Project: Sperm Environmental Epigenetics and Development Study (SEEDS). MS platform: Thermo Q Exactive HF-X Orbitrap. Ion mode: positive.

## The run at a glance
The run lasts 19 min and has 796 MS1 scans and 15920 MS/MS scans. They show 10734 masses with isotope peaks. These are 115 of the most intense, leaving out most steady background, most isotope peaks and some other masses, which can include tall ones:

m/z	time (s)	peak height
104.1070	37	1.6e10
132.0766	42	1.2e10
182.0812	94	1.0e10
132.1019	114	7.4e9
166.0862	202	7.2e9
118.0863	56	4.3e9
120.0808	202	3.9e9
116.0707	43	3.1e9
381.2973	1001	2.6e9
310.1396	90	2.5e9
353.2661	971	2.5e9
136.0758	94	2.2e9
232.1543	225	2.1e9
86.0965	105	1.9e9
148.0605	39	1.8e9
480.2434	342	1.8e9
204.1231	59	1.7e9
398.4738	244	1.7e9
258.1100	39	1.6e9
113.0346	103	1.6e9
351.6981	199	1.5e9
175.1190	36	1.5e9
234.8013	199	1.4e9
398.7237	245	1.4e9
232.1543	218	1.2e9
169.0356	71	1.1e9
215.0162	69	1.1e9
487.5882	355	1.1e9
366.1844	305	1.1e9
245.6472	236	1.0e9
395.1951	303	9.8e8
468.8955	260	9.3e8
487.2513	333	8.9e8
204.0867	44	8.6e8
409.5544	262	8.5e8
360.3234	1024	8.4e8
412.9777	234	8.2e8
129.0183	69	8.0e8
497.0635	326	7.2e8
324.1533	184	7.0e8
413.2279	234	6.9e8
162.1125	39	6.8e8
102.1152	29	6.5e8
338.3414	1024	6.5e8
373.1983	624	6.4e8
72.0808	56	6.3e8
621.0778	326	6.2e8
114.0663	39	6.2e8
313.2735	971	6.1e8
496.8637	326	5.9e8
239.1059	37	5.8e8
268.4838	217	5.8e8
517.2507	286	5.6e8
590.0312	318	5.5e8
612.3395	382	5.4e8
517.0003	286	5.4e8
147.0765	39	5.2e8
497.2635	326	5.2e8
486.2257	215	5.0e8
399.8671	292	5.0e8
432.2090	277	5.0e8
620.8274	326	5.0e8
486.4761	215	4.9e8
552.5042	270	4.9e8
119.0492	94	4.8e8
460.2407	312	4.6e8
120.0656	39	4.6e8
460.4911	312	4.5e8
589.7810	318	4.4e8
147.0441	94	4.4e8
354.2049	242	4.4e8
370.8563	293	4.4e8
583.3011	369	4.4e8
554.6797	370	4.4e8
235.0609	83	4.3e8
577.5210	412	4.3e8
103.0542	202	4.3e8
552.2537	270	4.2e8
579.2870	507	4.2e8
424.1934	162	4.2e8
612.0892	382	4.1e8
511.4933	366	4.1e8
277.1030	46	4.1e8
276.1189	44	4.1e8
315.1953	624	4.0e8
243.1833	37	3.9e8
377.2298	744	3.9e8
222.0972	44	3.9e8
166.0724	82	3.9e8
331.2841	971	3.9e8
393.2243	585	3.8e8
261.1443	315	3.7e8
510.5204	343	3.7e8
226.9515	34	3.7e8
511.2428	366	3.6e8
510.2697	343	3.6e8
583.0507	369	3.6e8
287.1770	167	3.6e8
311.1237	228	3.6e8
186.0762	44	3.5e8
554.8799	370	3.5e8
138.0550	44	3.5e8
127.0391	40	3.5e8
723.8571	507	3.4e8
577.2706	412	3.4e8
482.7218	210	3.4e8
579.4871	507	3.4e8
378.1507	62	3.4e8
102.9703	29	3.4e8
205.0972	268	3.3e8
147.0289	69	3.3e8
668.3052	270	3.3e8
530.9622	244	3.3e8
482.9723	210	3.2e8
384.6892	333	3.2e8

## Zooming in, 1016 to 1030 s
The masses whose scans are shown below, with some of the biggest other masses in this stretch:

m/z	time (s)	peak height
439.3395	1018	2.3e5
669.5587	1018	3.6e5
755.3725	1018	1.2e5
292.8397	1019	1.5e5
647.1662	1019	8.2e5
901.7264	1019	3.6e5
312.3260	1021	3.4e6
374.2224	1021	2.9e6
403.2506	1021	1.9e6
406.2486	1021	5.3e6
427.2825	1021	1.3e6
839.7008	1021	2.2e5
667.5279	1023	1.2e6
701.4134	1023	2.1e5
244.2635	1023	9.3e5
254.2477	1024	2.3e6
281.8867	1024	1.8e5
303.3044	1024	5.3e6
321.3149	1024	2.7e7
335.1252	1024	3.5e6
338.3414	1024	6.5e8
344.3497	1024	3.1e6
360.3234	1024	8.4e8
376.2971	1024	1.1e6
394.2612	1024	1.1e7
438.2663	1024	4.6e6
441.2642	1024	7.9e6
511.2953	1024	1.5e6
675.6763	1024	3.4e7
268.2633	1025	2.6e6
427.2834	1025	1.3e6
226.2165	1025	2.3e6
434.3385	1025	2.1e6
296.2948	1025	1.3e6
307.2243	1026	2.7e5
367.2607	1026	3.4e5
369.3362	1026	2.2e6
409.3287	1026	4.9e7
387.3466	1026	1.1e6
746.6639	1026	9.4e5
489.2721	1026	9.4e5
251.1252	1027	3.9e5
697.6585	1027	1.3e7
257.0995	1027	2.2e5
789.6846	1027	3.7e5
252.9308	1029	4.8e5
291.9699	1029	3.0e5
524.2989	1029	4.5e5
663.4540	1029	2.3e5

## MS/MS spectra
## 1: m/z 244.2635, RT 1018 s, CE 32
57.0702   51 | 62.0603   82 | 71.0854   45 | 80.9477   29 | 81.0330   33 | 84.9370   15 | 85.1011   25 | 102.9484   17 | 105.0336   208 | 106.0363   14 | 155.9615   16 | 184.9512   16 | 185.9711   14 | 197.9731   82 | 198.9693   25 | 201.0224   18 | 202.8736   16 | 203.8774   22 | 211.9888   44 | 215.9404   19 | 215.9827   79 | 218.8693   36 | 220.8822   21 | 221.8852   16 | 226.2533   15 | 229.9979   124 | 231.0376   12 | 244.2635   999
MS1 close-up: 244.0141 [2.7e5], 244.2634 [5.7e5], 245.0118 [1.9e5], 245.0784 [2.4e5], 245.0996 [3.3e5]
Fragments: 71.0854 C5H11+, 62.0603 C2H8NO+, 57.0702 C4H9+. C15H34NO+; most likely C15H33NO as [M+H]+. No structure assigned.

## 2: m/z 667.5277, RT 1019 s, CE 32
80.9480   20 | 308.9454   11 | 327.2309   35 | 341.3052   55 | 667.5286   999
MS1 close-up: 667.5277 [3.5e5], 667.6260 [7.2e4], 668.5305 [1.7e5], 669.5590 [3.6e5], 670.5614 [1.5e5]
Best ion formula, uncertain: C41H72NaO5+.

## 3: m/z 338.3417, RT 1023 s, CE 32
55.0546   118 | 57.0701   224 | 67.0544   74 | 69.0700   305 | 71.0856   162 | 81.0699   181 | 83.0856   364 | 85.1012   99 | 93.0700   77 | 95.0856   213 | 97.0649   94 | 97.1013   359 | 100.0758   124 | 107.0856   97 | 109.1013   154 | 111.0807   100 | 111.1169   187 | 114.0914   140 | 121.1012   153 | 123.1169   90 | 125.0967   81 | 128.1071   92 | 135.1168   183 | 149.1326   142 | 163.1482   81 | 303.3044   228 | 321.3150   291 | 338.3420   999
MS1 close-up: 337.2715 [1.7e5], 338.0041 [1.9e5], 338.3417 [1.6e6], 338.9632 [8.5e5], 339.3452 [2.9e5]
Assigned product ions: 97.1013 C7H13+, 83.0856 C6H11+. The ion is C22H44NO+. Likely class: Fatty Acyls. May be an in-source fragment.

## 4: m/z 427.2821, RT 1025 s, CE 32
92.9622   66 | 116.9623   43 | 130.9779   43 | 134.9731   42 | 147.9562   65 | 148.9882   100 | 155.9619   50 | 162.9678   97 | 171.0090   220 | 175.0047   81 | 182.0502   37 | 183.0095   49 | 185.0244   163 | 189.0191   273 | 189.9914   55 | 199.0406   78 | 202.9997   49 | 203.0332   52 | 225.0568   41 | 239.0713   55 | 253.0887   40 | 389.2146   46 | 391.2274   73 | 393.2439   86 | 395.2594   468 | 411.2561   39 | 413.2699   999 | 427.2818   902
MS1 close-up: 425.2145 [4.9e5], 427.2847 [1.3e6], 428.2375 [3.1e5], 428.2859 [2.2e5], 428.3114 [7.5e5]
The ion is C25H40NaO4+. A better scan would help confirm this.

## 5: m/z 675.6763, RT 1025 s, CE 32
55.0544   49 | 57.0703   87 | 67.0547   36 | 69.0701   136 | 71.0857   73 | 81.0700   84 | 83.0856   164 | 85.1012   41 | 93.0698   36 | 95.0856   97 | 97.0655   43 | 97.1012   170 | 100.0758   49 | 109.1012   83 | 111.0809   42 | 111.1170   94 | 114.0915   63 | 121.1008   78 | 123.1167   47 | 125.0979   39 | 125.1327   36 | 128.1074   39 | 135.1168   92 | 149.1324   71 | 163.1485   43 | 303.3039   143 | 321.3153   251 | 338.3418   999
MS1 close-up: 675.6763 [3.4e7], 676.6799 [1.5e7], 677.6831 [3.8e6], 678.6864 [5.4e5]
Appears at about the same time as scan 3, and the two masses fit one molecule, C22H43NO, as [M+H]+ there and [2M+H]+ here. That would make the ion C44H87N2O2+.

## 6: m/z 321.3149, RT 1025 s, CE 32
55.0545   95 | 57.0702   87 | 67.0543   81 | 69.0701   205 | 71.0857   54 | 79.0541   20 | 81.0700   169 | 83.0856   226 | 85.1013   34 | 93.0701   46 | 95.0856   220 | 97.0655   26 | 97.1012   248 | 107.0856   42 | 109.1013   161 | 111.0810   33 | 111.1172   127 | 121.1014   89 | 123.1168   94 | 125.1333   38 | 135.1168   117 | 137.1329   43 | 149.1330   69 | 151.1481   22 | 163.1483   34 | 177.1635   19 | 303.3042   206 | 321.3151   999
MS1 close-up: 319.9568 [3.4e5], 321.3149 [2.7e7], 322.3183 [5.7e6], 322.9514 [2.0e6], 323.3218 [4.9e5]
Appears at about the same time as scan 3, and together they fit one molecule, C22H43NO, as [M+H]+ there and [M+H-NH3]+ here. So this ion is probably C22H41O+.

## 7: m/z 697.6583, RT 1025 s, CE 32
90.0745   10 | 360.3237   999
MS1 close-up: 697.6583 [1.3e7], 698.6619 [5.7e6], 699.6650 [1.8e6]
The ion is C44H86N2NaO2+. Another ion of the same compound would help confirm this.

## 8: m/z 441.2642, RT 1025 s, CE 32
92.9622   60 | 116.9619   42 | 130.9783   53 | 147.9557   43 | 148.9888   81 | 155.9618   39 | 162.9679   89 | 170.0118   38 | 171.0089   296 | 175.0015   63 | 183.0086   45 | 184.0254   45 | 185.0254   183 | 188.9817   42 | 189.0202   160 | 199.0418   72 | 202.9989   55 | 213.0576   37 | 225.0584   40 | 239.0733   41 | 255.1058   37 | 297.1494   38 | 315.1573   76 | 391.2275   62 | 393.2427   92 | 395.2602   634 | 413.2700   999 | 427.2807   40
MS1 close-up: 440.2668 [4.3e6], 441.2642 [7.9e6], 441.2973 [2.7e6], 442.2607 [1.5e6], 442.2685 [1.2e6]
Precursor loses CO to 413.2700, CH2O2 to 395.2602. No confident formula. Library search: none.

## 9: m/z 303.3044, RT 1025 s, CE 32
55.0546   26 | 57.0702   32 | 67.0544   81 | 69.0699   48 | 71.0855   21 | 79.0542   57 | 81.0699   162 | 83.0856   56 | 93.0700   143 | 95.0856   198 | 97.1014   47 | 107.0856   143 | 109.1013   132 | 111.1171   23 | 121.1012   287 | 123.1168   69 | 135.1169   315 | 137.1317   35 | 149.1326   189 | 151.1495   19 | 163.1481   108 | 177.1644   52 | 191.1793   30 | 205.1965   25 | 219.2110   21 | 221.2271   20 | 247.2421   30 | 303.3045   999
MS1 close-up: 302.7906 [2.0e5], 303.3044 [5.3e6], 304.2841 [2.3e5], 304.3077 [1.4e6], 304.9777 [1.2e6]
The ion is C22H39+. May be an in-source fragment.

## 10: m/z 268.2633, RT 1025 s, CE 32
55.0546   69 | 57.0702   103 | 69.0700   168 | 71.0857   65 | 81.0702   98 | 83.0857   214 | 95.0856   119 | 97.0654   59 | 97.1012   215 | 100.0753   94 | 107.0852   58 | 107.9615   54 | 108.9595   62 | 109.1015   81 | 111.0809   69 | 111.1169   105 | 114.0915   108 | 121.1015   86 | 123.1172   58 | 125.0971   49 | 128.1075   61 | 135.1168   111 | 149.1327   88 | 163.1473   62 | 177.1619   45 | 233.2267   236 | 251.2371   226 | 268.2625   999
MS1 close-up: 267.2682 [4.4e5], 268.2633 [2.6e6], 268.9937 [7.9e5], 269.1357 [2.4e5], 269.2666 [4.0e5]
Precursor loses NH3 to 251.2371, H2O + NH3 to 233.2267. Fragment formulas: 251.2371 C17H31O+, 233.2267 C17H29+, 97.1012 C7H13+. A weak lead: FA 17:1 amide, C17H33NO, [M+H]+.

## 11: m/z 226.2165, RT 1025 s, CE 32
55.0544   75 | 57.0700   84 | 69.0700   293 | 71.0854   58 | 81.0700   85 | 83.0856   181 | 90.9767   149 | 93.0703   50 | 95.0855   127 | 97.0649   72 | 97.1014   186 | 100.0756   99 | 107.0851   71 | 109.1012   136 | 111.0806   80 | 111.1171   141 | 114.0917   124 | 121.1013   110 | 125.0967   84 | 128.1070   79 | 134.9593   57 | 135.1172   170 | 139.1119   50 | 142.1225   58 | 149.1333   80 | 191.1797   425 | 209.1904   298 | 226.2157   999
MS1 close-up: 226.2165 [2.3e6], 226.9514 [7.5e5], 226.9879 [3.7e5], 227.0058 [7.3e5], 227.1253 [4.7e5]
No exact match. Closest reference: FA 18:1 amide ([M+H]+ 282.2791), shifted by -56.0626 (-C4H8). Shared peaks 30, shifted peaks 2. Formula C14H27NO, [M+H]+. Likely change: C4H8 fewer (shorter chain). The formula is firmer than the structure.

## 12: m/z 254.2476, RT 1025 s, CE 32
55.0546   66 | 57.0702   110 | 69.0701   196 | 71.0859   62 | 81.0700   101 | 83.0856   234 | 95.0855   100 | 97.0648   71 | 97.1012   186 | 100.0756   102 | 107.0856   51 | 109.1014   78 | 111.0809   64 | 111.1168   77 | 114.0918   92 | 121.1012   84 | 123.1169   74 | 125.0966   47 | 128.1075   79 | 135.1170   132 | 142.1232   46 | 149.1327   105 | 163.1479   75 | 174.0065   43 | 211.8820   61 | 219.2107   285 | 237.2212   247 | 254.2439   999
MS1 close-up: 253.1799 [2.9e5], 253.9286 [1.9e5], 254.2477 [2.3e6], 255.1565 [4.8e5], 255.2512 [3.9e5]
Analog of FA 22:1 amide; mass difference -84.0939, -C6H12. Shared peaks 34, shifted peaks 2. Formula C16H31NO, [M+H]+. Suggests C6H12 fewer (shorter chain).

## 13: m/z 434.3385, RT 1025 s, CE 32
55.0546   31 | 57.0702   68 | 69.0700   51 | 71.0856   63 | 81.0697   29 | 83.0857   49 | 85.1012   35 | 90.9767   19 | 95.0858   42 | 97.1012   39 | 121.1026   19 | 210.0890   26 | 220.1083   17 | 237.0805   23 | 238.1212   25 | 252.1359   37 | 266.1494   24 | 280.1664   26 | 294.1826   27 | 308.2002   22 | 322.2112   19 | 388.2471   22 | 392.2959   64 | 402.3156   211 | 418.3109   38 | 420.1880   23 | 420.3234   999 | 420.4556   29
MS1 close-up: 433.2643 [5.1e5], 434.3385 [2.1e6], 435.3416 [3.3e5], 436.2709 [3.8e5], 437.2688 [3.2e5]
Low-mass fragments fit 71.0856 C5H11+, 69.0700 C5H9+, 57.0702 C4H9+. Formula candidates: C25H44N3O3+ 0.12. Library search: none.

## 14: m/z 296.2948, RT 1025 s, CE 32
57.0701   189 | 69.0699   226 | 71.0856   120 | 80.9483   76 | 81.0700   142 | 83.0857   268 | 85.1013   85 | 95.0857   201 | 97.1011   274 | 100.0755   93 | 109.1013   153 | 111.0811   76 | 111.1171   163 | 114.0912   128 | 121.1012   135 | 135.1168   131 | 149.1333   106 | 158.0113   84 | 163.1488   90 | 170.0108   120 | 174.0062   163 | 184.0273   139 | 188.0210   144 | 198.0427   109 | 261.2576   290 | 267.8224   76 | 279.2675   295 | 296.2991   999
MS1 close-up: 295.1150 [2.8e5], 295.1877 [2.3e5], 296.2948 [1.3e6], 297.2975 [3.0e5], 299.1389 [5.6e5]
Precursor loses NH3 to 279.2675, H2O + NH3 to 261.2576. Low-mass fragments fit 97.1011 C7H13+, 95.0857 C7H11+, 83.0857 C6H11+, 69.0699 C5H9+, 57.0701 C4H9+. Formula candidates: C19H38NO+ 0.87. Top candidate: [M+H]+ of C19H37NO. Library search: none.

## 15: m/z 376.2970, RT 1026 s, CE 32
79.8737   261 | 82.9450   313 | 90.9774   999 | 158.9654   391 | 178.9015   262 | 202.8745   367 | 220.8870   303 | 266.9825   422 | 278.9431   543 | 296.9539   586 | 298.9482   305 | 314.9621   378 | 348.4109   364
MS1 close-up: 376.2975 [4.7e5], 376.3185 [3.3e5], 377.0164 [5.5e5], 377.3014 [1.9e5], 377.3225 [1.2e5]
Comes out with scan 3, and together they fit one molecule, C22H43NO, as [M+H]+ there and [M+K]+ here. So this ion is probably C22H43KNO+.

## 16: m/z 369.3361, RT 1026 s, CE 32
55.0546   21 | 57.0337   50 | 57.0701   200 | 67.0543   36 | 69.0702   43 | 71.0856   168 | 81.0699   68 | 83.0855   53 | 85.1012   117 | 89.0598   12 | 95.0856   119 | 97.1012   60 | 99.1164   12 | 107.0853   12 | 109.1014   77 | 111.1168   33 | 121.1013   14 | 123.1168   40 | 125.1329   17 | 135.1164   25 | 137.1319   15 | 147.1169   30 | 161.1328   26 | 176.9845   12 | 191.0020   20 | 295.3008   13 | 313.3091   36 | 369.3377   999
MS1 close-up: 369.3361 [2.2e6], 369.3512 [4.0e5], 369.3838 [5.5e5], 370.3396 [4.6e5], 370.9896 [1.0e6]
The ion is C23H45O3+.

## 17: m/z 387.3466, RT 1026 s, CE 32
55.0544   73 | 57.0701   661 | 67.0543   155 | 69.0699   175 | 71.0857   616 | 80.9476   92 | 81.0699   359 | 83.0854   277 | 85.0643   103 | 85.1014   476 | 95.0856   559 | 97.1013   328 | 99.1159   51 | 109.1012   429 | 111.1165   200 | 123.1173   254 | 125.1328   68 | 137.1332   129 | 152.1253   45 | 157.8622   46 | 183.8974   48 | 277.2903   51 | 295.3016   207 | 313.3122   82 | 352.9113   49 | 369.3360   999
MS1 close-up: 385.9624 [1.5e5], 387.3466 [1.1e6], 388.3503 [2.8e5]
Precursor loses H2O to 369.3360. Peaks explained: 369.3360 C23H45O3+, 109.1012 C8H13+, 95.0856 C7H11+, 85.1014 C6H13+, 71.0857 C5H11+, 57.0701 C4H9+. A weak lead: MG 20:0, C23H46O4, [M+H]+.

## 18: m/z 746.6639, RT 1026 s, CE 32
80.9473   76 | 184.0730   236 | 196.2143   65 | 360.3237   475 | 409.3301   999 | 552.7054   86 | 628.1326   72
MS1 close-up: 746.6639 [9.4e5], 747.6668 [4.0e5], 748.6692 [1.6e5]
Formula candidates: C47H88NO5+ 0.15; C45H89NNaO5+ 0.09. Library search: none.

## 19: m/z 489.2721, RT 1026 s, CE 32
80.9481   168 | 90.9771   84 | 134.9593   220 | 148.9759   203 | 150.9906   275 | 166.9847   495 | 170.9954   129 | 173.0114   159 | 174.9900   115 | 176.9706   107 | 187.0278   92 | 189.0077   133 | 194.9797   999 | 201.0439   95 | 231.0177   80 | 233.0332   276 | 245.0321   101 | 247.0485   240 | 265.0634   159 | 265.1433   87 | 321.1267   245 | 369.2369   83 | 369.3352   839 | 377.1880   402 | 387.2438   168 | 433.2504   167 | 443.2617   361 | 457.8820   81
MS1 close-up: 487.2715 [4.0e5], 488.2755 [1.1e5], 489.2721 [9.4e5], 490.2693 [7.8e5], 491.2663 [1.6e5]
No confident formula. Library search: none.

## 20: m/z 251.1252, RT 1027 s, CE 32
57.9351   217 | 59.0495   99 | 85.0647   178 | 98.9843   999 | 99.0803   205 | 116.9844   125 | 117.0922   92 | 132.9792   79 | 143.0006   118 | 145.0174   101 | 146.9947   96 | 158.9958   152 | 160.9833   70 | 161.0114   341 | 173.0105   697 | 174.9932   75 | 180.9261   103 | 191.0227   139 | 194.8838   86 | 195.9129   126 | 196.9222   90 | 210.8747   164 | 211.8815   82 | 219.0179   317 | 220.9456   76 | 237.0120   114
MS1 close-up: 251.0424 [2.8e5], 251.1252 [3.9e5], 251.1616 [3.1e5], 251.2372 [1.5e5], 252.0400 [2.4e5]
Low-mass fragments fit 99.0803 C6H11O+, 85.0647 C5H9O+, 59.0495 C3H7O+. No confident formula. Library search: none. The spectrum may be mixed.

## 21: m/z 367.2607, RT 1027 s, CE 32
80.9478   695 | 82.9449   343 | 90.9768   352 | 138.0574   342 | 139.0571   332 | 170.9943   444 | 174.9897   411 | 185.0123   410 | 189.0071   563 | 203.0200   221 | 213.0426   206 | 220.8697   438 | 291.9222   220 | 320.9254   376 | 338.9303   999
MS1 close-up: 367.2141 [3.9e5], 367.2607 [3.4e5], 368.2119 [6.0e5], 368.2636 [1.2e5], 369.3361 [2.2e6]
The ion is C23H36NaO2+. Another ion of the same compound would help confirm this. The spectrum may be mixed.

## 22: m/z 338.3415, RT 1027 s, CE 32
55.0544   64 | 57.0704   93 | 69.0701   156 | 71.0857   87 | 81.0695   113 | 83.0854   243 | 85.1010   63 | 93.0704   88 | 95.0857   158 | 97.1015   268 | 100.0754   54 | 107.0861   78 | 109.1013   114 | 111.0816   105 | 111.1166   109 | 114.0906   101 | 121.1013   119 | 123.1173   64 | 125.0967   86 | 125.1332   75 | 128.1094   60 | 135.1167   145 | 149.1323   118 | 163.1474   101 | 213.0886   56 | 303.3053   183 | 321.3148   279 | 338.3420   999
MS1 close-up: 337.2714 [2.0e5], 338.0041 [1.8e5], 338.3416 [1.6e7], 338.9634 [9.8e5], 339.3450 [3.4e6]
The ion is C22H44NO+. Likely class: Fatty Acyls. May be an in-source fragment.

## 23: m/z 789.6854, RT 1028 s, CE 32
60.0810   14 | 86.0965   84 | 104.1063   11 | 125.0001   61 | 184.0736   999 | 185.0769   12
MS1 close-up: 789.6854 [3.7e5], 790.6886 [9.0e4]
Lipid: SM 40:0;O2 (C45H93N2O6P, [M+H]+).

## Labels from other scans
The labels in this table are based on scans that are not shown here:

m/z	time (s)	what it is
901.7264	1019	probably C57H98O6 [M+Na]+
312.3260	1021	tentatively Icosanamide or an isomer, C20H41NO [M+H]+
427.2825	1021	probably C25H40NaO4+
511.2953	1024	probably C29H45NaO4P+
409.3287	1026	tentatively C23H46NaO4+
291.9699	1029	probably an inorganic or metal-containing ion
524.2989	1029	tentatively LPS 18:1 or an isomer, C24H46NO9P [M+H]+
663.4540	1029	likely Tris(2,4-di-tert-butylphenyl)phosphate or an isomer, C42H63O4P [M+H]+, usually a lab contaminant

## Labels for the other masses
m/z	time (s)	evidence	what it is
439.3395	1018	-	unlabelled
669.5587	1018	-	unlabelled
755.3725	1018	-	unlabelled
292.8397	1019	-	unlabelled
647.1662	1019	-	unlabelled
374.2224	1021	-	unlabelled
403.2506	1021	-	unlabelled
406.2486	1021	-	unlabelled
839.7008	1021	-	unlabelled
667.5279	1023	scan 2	tentatively C41H72NaO5+
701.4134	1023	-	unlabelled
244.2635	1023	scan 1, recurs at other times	probably C15H33NO [M+H]+ (perhaps background, or a peak's tail)
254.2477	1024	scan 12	probably C16H31NO [M+H]+
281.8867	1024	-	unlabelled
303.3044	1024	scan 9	C22H39+
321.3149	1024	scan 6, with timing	probably [M+H-NH3]+ of the molecule that gives 338.3414 (C22H43NO)
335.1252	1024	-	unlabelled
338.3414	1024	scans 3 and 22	C22H44NO+, which with 360.3234, 376.2971, 675.6763 and 321.3149 fits [M+H]+ of C22H43NO
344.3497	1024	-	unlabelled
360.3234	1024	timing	probably [M+Na]+ of the molecule that gives 338.3414 (C22H43NO)
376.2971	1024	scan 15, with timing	probably [M+K]+ of the molecule that gives 338.3414 (C22H43NO)
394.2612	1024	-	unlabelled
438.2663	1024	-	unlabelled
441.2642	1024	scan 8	unlabelled
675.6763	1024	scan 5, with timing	probably [2M+H]+ of the molecule that gives 338.3414 (C22H43NO)
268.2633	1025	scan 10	tentatively FA 17:1 amide, C17H33NO [M+H]+, usually a lab contaminant
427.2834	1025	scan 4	probably C25H40NaO4+
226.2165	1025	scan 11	probably C14H27NO [M+H]+
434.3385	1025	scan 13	unlabelled
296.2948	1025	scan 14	unlabelled
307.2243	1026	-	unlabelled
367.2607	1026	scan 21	probably C23H36NaO2+ (the spectrum may be mixed)
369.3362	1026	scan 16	C23H45O3+
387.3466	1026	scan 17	tentatively MG 20:0, C23H46O4 [M+H]+
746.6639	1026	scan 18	unlabelled
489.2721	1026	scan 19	unlabelled
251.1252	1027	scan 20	unlabelled
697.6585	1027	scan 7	probably C44H86N2NaO2+
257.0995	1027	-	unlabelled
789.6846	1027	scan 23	SM 40:0;O2, C45H93N2O6P [M+H]+
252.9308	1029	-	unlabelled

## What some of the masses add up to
- At 1024 s, 5 masses probably come from one molecule, C22H43NO: 338.3414 [M+H]+, 360.3234 [M+Na]+, 376.2971 [M+K]+, 675.6763 [2M+H]+ and 321.3149 [M+H-NH3]+.